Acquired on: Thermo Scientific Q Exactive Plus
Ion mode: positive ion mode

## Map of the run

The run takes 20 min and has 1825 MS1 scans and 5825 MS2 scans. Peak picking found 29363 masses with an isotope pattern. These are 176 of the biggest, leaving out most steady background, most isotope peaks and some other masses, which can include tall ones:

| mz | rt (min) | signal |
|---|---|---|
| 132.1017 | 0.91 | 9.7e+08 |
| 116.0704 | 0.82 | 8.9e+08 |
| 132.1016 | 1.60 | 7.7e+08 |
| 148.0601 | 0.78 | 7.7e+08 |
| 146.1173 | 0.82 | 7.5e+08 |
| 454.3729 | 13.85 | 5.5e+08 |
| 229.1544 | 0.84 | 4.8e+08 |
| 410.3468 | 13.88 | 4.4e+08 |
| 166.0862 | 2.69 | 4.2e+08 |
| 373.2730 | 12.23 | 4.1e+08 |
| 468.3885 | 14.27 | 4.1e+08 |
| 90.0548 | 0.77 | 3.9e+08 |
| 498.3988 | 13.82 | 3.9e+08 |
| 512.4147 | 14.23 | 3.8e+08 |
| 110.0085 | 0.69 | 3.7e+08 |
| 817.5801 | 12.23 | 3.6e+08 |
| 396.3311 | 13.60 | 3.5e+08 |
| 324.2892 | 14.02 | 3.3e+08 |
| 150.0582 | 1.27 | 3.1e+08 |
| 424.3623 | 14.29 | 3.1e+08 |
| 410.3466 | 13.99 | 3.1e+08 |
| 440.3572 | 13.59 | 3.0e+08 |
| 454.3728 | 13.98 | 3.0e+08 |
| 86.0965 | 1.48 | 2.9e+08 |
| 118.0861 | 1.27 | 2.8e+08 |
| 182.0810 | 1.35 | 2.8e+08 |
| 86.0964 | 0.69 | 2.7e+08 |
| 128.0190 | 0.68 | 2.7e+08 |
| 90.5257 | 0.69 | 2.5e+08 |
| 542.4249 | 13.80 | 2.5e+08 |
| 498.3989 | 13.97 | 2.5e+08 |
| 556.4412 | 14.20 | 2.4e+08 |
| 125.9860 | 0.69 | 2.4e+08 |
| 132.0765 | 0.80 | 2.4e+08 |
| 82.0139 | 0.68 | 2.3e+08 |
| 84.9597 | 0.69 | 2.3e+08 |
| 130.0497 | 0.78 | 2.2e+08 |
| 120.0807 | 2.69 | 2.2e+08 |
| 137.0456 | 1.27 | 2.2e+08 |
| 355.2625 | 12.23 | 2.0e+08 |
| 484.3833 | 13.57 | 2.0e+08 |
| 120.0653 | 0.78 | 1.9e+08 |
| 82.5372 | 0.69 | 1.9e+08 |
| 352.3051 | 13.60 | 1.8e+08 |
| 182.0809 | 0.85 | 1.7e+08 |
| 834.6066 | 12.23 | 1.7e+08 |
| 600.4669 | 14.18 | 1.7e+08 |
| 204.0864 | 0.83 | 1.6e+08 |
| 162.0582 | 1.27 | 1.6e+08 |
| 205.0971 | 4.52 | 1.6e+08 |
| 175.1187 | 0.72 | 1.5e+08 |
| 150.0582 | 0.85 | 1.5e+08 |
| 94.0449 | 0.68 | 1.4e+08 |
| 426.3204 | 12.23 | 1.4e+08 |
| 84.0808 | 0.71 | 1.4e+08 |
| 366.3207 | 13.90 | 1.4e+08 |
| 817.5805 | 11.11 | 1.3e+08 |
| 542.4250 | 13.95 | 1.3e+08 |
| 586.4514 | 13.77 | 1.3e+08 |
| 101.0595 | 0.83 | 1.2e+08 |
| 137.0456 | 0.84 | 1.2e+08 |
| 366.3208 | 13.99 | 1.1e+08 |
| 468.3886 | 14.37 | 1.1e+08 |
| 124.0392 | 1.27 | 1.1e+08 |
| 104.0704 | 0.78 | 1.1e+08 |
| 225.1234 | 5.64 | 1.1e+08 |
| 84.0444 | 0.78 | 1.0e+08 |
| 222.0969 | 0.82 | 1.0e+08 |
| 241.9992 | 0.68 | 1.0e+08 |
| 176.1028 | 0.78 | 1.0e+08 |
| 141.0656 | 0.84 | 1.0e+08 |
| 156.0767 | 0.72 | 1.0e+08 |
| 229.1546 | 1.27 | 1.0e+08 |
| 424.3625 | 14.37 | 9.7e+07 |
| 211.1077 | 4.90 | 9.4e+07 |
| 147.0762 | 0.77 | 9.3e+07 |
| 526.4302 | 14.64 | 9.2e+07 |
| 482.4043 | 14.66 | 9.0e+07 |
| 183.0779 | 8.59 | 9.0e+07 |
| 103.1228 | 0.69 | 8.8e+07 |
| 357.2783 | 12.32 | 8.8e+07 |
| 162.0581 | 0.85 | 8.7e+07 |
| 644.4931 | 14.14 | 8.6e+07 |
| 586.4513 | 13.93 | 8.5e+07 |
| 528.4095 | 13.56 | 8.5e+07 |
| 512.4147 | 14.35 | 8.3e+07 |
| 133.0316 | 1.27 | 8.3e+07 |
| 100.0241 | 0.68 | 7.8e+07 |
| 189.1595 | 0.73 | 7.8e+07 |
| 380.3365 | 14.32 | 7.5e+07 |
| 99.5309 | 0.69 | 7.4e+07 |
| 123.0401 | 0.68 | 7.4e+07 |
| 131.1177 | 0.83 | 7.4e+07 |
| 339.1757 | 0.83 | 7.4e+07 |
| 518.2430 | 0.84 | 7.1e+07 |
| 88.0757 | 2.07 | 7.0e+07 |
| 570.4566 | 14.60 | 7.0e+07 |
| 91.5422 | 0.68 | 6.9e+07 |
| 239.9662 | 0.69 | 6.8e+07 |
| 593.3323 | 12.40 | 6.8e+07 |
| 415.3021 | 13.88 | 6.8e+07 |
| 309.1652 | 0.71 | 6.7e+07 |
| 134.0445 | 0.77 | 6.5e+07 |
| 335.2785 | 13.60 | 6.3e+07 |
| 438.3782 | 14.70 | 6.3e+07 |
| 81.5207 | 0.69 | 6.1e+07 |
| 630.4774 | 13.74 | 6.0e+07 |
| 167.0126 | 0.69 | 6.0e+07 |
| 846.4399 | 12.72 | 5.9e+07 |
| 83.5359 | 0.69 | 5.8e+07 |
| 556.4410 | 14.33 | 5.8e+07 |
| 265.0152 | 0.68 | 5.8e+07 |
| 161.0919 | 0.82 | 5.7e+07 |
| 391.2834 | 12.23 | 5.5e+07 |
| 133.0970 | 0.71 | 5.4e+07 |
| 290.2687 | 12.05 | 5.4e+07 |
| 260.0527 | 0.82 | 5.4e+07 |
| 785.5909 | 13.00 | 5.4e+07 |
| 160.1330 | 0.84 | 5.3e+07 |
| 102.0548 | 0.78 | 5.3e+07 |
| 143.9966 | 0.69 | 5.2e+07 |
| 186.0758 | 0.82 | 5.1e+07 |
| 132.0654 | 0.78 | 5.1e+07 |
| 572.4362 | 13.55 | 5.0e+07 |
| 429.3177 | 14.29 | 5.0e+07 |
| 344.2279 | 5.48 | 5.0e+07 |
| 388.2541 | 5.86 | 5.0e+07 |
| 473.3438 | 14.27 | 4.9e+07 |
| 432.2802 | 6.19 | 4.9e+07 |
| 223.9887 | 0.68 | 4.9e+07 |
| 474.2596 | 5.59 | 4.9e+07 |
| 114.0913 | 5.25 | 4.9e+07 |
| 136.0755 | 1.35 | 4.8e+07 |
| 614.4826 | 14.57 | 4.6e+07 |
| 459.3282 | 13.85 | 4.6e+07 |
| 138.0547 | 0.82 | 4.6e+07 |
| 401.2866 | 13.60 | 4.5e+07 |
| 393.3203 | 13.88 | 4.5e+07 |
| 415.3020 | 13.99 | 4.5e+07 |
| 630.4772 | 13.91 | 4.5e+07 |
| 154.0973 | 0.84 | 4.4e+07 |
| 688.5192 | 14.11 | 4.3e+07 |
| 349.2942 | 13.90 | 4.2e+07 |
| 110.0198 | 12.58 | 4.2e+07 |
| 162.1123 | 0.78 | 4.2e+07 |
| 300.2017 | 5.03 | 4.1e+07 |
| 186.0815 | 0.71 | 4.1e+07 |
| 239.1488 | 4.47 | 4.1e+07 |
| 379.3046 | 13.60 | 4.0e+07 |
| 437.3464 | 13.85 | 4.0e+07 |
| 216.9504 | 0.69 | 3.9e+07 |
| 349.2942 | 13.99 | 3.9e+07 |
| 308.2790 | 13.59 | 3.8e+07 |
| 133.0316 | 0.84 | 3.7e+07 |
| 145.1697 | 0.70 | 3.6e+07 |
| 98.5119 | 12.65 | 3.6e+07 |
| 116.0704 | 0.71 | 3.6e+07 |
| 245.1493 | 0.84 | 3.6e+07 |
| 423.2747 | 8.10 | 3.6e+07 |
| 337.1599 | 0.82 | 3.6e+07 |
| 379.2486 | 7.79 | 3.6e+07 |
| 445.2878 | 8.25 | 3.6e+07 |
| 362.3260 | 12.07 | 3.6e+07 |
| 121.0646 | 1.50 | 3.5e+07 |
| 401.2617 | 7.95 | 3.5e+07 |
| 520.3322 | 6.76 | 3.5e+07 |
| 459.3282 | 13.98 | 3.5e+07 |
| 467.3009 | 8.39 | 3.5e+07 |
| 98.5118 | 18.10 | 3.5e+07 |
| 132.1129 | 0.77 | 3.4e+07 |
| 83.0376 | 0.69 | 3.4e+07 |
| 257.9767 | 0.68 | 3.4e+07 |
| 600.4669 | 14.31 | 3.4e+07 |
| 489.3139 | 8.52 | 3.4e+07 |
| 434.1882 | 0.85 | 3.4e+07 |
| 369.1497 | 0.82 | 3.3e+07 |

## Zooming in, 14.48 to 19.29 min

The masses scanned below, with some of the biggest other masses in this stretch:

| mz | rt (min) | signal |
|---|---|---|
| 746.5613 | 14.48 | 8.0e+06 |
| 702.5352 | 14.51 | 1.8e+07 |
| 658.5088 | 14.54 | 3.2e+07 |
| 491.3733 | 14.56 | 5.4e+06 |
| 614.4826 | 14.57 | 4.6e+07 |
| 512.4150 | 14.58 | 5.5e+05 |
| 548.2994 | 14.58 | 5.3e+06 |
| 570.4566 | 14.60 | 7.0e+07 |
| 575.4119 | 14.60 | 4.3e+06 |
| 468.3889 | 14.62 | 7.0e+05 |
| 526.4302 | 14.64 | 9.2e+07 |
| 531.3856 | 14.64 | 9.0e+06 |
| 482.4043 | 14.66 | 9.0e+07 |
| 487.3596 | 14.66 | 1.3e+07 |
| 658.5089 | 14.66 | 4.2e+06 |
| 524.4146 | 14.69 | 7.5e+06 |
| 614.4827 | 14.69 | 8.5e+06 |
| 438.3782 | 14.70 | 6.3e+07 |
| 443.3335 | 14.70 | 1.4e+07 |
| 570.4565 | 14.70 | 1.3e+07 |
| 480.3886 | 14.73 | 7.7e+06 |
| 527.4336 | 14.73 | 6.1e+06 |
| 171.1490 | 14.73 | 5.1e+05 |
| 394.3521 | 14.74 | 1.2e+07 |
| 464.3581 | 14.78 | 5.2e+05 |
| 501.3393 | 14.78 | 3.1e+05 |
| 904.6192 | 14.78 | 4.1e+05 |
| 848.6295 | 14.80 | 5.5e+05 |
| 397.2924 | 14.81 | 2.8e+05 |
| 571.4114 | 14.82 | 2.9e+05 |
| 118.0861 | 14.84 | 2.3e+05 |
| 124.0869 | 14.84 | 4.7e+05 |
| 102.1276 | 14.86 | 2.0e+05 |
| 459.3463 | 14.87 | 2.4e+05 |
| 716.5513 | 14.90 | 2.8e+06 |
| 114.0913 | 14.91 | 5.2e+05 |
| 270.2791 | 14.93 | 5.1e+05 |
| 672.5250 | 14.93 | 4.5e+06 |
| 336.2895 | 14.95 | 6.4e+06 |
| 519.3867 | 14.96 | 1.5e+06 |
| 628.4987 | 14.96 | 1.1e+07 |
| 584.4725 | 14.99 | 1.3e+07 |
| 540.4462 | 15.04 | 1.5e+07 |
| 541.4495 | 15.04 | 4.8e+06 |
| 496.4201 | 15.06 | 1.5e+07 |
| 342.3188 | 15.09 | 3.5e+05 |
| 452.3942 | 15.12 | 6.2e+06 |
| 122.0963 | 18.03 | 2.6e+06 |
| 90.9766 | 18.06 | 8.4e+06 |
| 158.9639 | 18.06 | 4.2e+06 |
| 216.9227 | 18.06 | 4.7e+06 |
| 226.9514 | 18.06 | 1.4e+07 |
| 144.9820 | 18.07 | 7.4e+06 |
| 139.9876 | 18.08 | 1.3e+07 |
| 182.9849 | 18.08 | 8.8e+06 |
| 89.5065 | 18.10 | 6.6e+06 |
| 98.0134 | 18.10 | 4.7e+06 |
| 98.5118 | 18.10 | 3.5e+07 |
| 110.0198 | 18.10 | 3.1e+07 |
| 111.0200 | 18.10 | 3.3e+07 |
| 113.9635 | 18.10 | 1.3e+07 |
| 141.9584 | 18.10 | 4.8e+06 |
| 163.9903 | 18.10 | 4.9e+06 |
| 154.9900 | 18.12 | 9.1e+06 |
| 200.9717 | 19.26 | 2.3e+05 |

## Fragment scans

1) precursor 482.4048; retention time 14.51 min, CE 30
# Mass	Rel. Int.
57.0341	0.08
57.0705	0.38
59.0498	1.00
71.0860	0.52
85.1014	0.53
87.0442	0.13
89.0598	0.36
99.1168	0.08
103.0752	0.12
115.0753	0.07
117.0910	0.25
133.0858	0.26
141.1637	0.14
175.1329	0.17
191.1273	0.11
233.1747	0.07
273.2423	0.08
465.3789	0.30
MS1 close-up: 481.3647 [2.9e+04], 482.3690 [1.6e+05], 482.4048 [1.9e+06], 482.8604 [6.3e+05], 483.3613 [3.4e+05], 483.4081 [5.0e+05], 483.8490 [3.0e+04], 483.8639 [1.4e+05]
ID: C25H56NO7+; most likely C25H52O7 as [M+NH4]+. No structure assigned. (p = 0.97). Class: Organooxygen compounds.
Candidates for C25H52O7 [M+NH4]+, with the chance of each: CCCCCCCCCCOCC(C)OCC(C)OCC(C)OCCOCCOCCO (in silico), p=0.21; CCCCCCCCCCCCCOCCOCCOCCOCCOCCOCCO, p=0.03; other, p=0.76

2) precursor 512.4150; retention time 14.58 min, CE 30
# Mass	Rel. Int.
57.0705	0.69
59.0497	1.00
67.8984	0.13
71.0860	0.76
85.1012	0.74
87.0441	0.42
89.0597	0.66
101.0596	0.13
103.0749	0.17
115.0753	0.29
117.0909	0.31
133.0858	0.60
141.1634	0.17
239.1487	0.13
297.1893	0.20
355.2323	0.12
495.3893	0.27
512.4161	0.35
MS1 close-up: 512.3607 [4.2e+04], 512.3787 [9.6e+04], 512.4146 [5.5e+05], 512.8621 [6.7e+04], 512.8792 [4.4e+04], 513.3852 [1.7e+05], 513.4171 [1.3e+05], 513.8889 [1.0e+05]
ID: C26H58NO8+; most likely C26H54O8 as [M+NH4]+. No structure assigned. (p = 0.97).
Candidates for C26H54O8 [M+NH4]+, with the chance of each: CCCCCCCCCCOCC(C)OCC(C)OCCOCCOCCOCCOCCO (in silico), p=0.20; Dodecylheptaglycol, CCCCCCCCCCCCOCCOCCOCCOCCOCCOCCOCCO, p=0.03; other, p=0.77

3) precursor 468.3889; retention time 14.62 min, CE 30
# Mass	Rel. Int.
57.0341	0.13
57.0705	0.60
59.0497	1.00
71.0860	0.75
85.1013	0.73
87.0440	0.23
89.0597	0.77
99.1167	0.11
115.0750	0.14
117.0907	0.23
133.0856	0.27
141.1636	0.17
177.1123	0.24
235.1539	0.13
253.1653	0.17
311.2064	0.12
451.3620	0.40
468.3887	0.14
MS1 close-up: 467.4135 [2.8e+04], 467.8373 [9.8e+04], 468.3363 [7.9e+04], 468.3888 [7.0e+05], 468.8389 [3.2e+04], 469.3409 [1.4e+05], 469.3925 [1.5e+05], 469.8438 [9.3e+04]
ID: Fragments: 71.0860 C5H11+, 59.0497 C3H7O+. C24H54NO7+; most likely C24H50O7 as [M+NH4]+. No structure assigned. (p = 0.97). Class: Organooxygen compounds.
Candidates for C24H50O7 [M+NH4]+, with the chance of each: CCCCCCCCCCOCC(C)OCC(C)OCCOCCOCCOCCO (in silico), p=0.17; other, p=0.83

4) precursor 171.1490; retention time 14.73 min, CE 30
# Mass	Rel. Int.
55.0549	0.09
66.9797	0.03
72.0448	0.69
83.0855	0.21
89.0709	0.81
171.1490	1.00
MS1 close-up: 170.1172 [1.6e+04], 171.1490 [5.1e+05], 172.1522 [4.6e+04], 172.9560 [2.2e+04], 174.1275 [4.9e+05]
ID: C9H19N2O+; most likely C9H18N2O as [M+H]+. No structure assigned. (p = 0.91).
Candidates for C9H18N2O [M+H]+, with the chance of each: 3-Cyclohexyl-1,1-dimethylurea, CN(C)C(=O)NC1CCCCC1, p=0.28; other, p=0.72

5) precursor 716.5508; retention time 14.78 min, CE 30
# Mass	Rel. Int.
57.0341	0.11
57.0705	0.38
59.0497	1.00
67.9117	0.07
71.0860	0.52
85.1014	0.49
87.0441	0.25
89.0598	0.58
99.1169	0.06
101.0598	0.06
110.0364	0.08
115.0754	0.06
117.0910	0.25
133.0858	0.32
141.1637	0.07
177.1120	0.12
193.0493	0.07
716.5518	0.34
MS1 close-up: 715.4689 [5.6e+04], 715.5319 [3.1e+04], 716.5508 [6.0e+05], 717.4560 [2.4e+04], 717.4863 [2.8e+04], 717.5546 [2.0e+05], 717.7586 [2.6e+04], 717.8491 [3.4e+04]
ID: Assigned product ions: 117.0910 C6H13O2+, 89.0598 C4H9O2+, 85.1014 C6H13+, 71.0860 C5H11+, 59.0497 C3H7O+, 57.0705 C4H9+. C36H78NO12+; most likely C36H74O12 as [M+NH4]+. No structure assigned. (p = 0.82).
Candidates for C36H74O12 [M+NH4]+, with the chance of each: CCCCCCCCCCOCC(C)OCC(C)OCC(C)OCC(C)OCCOCCOCCOCCOCCOCCOCCO (in silico), p=0.16; other, p=0.84

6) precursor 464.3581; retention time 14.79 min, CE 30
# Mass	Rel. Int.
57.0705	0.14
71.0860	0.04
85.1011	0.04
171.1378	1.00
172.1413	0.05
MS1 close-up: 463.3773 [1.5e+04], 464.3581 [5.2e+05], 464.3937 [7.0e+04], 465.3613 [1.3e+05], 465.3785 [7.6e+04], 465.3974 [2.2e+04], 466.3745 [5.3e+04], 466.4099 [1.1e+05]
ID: Likely Tetraethylene glycol di(2-ethylhexanoate), CCCCC(CC)C(=O)OCCOCCOCCOCCOC(=O)C(CC)CCCC (C24H46O7, [M+NH4]+). (p = 0.75).
Candidates for C24H46O7 [M+NH4]+, with the chance of each: Tetraethylene glycol di(2-ethylhexanoate), CCCCC(CC)C(=O)OCCOCCOCCOCCOC(=O)C(CC)CCCC, p=0.75; other, p=0.25

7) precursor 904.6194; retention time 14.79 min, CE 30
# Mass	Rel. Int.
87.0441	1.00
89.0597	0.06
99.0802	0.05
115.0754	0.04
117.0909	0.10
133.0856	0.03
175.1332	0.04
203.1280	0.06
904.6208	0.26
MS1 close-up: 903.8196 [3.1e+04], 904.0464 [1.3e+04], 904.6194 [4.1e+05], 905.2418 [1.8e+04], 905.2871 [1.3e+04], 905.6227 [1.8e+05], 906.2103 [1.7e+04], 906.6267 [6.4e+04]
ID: Small ions: 117.0909 C6H13O2+, 89.0597 C4H9O2+, 87.0441 C4H7O2+.

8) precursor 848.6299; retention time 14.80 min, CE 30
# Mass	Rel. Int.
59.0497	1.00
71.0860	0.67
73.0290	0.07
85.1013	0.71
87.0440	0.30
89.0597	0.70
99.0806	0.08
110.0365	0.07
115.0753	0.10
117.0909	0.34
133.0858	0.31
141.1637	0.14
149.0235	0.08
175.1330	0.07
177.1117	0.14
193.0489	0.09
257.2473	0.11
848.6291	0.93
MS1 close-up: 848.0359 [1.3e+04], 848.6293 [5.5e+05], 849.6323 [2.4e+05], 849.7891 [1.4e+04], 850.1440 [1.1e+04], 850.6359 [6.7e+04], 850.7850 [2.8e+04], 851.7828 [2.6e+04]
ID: Fragments: 85.1013 C6H13+, 59.0497 C3H7O+. Best ion formula, uncertain: C42H90NO15+. (p = 0.69).
Candidates for C42H86O15 [M+NH4]+, with the chance of each: CCCCCCCCCCOCC(C)OCC(C)OCC(C)OCC(C)OCCOCCOCCOCCOCCOCCOCCOCCOCCOCCO (in silico), p=0.21; other, p=0.79

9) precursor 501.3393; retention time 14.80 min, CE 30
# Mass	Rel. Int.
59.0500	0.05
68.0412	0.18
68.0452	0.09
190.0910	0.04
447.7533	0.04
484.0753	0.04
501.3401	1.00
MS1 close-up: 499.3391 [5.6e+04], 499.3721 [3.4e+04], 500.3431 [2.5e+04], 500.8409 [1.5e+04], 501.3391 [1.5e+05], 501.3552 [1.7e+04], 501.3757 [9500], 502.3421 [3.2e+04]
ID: The ion is C25H50NaO8+. Another ion of the same compound would help confirm this.

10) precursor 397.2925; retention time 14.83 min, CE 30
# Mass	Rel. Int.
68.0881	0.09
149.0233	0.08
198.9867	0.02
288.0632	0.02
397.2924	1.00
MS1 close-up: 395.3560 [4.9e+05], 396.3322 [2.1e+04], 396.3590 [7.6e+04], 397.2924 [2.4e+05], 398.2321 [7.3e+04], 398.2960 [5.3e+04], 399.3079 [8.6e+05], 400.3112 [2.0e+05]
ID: The ion is C21H42NaO5+. Another ion of the same compound would help confirm this.

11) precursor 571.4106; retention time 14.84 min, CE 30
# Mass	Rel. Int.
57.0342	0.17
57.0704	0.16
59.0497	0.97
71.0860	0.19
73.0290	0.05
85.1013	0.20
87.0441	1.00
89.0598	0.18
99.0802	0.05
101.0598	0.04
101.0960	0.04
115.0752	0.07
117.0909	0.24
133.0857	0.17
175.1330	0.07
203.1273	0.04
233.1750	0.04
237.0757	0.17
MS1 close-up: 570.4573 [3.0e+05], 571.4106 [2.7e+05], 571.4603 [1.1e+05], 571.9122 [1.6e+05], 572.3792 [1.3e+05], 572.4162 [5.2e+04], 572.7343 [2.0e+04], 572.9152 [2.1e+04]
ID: Small ions: 117.0909 C6H13O2+, 87.0441 C4H7O2+, 85.1013 C6H13+, 71.0860 C5H11+, 59.0497 C3H7O+. The spectrum may be mixed.

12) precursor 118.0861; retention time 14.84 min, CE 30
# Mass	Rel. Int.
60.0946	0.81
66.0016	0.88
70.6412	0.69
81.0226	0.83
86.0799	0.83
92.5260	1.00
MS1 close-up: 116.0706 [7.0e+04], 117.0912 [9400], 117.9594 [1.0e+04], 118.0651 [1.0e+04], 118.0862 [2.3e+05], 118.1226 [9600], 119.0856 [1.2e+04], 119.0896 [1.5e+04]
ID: The ion is C5H12NO2+. Some main peaks are unassigned, so the spectrum may be mixed.

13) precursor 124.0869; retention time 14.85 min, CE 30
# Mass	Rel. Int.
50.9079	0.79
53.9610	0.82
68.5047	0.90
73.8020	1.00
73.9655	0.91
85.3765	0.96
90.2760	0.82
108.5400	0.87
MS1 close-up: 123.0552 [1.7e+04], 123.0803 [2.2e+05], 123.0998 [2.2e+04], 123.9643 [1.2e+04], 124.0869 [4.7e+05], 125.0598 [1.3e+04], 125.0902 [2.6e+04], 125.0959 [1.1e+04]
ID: Best ion formula, uncertain: C6H10N3+. Some main peaks are unassigned, so the spectrum may be mixed.

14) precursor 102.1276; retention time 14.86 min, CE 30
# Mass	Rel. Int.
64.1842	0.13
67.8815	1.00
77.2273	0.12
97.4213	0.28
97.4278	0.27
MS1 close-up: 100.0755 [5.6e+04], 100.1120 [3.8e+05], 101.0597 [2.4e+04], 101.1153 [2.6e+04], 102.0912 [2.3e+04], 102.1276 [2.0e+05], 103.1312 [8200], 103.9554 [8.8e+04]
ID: Best ion formula, uncertain: C6H16N+. A better scan would help confirm this. Some main peaks are unassigned, so the spectrum may be mixed.

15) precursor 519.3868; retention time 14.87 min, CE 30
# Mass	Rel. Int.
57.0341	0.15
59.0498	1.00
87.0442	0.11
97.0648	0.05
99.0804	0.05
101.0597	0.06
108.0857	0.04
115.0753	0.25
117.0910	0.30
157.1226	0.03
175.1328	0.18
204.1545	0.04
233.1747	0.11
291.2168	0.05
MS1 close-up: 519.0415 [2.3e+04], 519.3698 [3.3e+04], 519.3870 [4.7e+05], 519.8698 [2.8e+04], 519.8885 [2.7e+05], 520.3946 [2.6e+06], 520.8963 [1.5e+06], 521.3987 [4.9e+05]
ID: Small ions: 117.0910 C6H13O2+, 115.0753 C6H11O2+, 87.0442 C4H7O2+, 59.0498 C3H7O+, 57.0341 C3H5O+.

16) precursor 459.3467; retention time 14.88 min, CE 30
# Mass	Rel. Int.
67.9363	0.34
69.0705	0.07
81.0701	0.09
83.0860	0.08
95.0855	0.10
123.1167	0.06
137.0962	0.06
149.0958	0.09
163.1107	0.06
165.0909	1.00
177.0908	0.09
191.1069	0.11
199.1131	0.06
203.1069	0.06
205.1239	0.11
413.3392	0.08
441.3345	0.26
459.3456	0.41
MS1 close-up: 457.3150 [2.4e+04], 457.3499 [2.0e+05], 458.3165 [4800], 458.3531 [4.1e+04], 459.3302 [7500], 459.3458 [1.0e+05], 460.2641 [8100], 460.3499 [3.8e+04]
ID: Assigned product ions: 441.3345 C29H45O3+, 191.1069 C12H15O2+, 165.0909 C10H13O2+. C29H47O4+; most likely C29H46O4 as [M+H]+. No structure assigned. (p = 0.71).
Candidates for C29H46O4 [M+H]+, with the chance of each: CC(=CCCC(C)CCCC(C)CCCC1(C)CCc2c(C)c(O)c(C)c(C)c2O1)C(=O)O (in silico), p=0.14; Cc1c(C)c2c(c(C=O)c1O)CCC(C)(C(=O)CCC(C)CCCC(C)CCCC(C)C)O2, p=0.10; other, p=0.76

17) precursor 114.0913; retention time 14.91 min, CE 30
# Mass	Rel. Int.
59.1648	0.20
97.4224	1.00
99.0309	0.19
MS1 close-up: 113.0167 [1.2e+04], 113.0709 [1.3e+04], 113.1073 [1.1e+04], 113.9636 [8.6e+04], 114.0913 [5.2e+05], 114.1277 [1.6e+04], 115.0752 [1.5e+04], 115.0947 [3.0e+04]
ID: Best ion formula, uncertain: C6H12NO+. A better scan would help confirm this. Some main peaks are unassigned, so the spectrum may be mixed.

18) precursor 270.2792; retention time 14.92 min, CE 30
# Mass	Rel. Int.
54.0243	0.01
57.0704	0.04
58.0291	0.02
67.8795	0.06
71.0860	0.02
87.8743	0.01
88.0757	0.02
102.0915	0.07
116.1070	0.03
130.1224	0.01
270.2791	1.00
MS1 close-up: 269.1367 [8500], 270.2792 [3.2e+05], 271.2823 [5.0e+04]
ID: Tentatively N-Methyl hexadecanamide, CCCCCCCCCCCCCCCC(=O)NC or a related isomer (C17H35NO, [M+H]+). (p = 0.67) Class: Fatty Acyls.

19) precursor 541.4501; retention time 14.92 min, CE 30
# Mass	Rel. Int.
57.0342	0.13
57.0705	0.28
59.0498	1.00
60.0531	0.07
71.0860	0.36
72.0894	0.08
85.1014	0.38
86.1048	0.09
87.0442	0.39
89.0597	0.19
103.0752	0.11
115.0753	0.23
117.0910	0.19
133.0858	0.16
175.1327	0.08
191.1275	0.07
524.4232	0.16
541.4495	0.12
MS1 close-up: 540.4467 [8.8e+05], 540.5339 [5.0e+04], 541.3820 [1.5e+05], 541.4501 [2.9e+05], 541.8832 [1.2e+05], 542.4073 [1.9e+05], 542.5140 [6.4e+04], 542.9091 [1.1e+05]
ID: C28H62NO8+; most likely C28H58O8 as [M+NH4]+. No structure assigned. What was isolated is the M+1 isotope of that ion. (p = 0.88) The spectrum may be mixed.

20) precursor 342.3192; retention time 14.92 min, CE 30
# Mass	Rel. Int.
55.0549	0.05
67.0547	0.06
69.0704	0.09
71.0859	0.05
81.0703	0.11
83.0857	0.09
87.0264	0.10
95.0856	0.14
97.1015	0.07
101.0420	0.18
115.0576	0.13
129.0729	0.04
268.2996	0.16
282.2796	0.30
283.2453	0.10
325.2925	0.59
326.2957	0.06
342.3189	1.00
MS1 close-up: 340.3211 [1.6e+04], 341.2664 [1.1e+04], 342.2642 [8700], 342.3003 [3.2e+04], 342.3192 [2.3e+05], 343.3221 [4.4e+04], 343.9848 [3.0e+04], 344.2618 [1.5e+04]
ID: Fragments: 325.2925 C21H41S+, 268.2996 C18H38N+, 115.0576 C6H11S+, 101.0420 C5H9S+, 95.0856 C7H11+, 81.0703 C6H9+. C21H44NS+; most likely C21H43NS as [M+H]+. No structure assigned. (p = 0.84)

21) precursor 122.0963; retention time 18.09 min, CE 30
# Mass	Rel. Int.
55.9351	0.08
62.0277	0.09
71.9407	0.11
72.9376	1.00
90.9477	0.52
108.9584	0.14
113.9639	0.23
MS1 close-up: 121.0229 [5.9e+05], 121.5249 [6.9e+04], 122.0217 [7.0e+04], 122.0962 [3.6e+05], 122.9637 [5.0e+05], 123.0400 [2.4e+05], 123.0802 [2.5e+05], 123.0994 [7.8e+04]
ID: Best ion formula, uncertain: C8H12N+. Some main peaks are unassigned, so the spectrum may be mixed.

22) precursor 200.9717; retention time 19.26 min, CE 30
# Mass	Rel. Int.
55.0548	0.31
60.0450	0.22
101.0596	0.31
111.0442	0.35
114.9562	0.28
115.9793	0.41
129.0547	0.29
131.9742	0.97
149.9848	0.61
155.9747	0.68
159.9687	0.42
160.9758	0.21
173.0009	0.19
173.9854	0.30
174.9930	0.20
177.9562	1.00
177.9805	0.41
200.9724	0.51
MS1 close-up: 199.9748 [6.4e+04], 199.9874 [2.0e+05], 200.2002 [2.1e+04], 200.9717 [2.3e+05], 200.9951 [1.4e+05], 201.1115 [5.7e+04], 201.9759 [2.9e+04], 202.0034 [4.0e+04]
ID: Reads as inorganic or metal-containing ion. (p = 0.65) The spectrum may be mixed.

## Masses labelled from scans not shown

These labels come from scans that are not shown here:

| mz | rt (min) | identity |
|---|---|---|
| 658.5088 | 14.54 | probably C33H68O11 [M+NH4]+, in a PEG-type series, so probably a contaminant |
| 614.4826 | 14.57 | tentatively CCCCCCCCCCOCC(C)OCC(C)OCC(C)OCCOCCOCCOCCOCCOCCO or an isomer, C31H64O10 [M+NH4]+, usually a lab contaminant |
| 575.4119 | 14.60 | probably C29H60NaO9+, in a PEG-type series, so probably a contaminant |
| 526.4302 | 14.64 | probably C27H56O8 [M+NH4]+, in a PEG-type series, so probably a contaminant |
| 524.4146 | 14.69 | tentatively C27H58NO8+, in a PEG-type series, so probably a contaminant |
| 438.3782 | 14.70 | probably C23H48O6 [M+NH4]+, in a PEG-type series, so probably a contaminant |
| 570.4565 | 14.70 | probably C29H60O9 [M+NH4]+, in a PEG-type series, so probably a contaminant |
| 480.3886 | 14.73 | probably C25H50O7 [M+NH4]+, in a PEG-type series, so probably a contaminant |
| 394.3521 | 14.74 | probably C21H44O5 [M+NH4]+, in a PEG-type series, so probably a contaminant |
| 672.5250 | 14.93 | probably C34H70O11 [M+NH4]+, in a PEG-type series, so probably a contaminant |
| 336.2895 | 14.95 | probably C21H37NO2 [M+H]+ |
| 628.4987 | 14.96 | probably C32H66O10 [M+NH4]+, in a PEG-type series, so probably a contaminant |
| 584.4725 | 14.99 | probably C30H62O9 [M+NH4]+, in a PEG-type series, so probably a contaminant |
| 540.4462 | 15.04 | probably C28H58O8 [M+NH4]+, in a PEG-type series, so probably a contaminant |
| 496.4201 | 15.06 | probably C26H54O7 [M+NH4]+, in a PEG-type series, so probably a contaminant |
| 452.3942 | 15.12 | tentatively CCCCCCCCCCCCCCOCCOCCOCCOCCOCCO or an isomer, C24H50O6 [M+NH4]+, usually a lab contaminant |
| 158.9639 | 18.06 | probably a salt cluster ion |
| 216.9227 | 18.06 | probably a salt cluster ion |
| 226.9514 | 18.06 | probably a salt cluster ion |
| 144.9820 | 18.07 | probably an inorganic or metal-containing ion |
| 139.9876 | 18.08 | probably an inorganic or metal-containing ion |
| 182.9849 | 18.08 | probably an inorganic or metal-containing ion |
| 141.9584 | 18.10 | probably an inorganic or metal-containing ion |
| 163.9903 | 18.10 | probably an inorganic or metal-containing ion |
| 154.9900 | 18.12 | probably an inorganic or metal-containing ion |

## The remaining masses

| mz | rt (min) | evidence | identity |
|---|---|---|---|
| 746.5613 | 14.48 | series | probably an ethoxylated polymer, one of a series with steps of C2H4O |
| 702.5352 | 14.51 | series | probably an ethoxylated polymer, one of a series with steps of C2H4O |
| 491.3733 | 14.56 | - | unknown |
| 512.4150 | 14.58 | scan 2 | probably C26H54O8 [M+NH4]+ |
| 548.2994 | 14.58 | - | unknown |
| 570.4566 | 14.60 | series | probably an ethoxylated polymer, one of a series with steps of C2H4O |
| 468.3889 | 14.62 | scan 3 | probably C24H50O7 [M+NH4]+ |
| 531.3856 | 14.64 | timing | probably [M+Na]+ of the molecule that gives 526.4302 (C27H56O8), in a PEG-type series, so probably a contaminant |
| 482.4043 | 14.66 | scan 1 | probably C25H52O7 [M+NH4]+, in a PEG-type series, so probably a contaminant |
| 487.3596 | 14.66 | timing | probably [M+Na]+ of the molecule that gives 482.4043 (C25H52O7), in a PEG-type series, so probably a contaminant |
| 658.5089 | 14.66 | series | probably an ethoxylated polymer, one of a series with steps of C2H4O |
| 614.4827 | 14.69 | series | probably an ethoxylated polymer, one of a series with steps of C2H4O |
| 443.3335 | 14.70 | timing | probably [M+Na]+ of the molecule that gives 438.3782 (C23H48O6), in a PEG-type series, so probably a contaminant |
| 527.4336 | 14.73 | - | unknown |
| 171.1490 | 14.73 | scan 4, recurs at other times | probably C9H18N2O [M+H]+ (perhaps background, or a peak's tail) |
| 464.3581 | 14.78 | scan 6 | likely Tetraethylene glycol di(2-ethylhexanoate), C24H46O7 [M+NH4]+, usually a lab contaminant |
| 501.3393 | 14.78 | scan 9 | probably C25H50NaO8+ |
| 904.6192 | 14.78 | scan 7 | unknown |
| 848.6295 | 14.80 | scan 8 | tentatively C42H90NO15+ |
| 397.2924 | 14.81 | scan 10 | probably C21H42NaO5+ |
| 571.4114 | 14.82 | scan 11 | unknown |
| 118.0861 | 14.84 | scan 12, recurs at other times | probably C5H12NO2+ (the spectrum may be mixed) (perhaps background, or a peak's tail) |
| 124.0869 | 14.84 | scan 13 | tentatively C6H10N3+ (the spectrum may be mixed) |
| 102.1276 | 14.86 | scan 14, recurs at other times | tentatively C6H16N+ (the spectrum may be mixed) (perhaps background, or a peak's tail) |
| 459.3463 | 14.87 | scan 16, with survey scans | probably an isotope peak of 457.3499, and not the ion that its scan alone suggests |
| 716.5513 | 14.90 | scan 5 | probably C36H74O12 [M+NH4]+, in a PEG-type series, so probably a contaminant |
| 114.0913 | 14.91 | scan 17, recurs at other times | tentatively C6H12NO+ (the spectrum may be mixed) (perhaps background, or a peak's tail) |
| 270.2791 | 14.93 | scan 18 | tentatively N-Methyl hexadecanamide or an isomer, C17H35NO [M+H]+ |
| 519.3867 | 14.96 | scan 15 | unknown |
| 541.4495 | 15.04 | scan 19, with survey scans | probably an isotope peak of 540.4462 |
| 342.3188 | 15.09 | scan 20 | probably C21H43NS [M+H]+ |
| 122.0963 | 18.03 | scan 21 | tentatively C8H12N+ (the spectrum may be mixed) |
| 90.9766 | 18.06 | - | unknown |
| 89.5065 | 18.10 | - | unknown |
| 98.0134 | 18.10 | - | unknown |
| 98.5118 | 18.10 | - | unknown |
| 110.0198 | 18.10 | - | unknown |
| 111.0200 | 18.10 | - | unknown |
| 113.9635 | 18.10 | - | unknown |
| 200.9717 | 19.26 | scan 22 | probably an inorganic or metal-containing ion |

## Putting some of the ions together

- At 14.64 min, 2 masses probably come from one molecule, C27H56O8, in a PEG-type series, so probably a contaminant: 526.4302 [M+NH4]+ and 531.3856 [M+Na]+.
- At 14.66 min, 2 masses probably come from one molecule, C25H52O7, in a PEG-type series, so probably a contaminant: 482.4043 [M+NH4]+ and 487.3596 [M+Na]+.
- At 14.70 min, 2 masses probably come from one molecule, C23H48O6, in a PEG-type series, so probably a contaminant: 438.3782 [M+NH4]+ and 443.3335 [M+Na]+.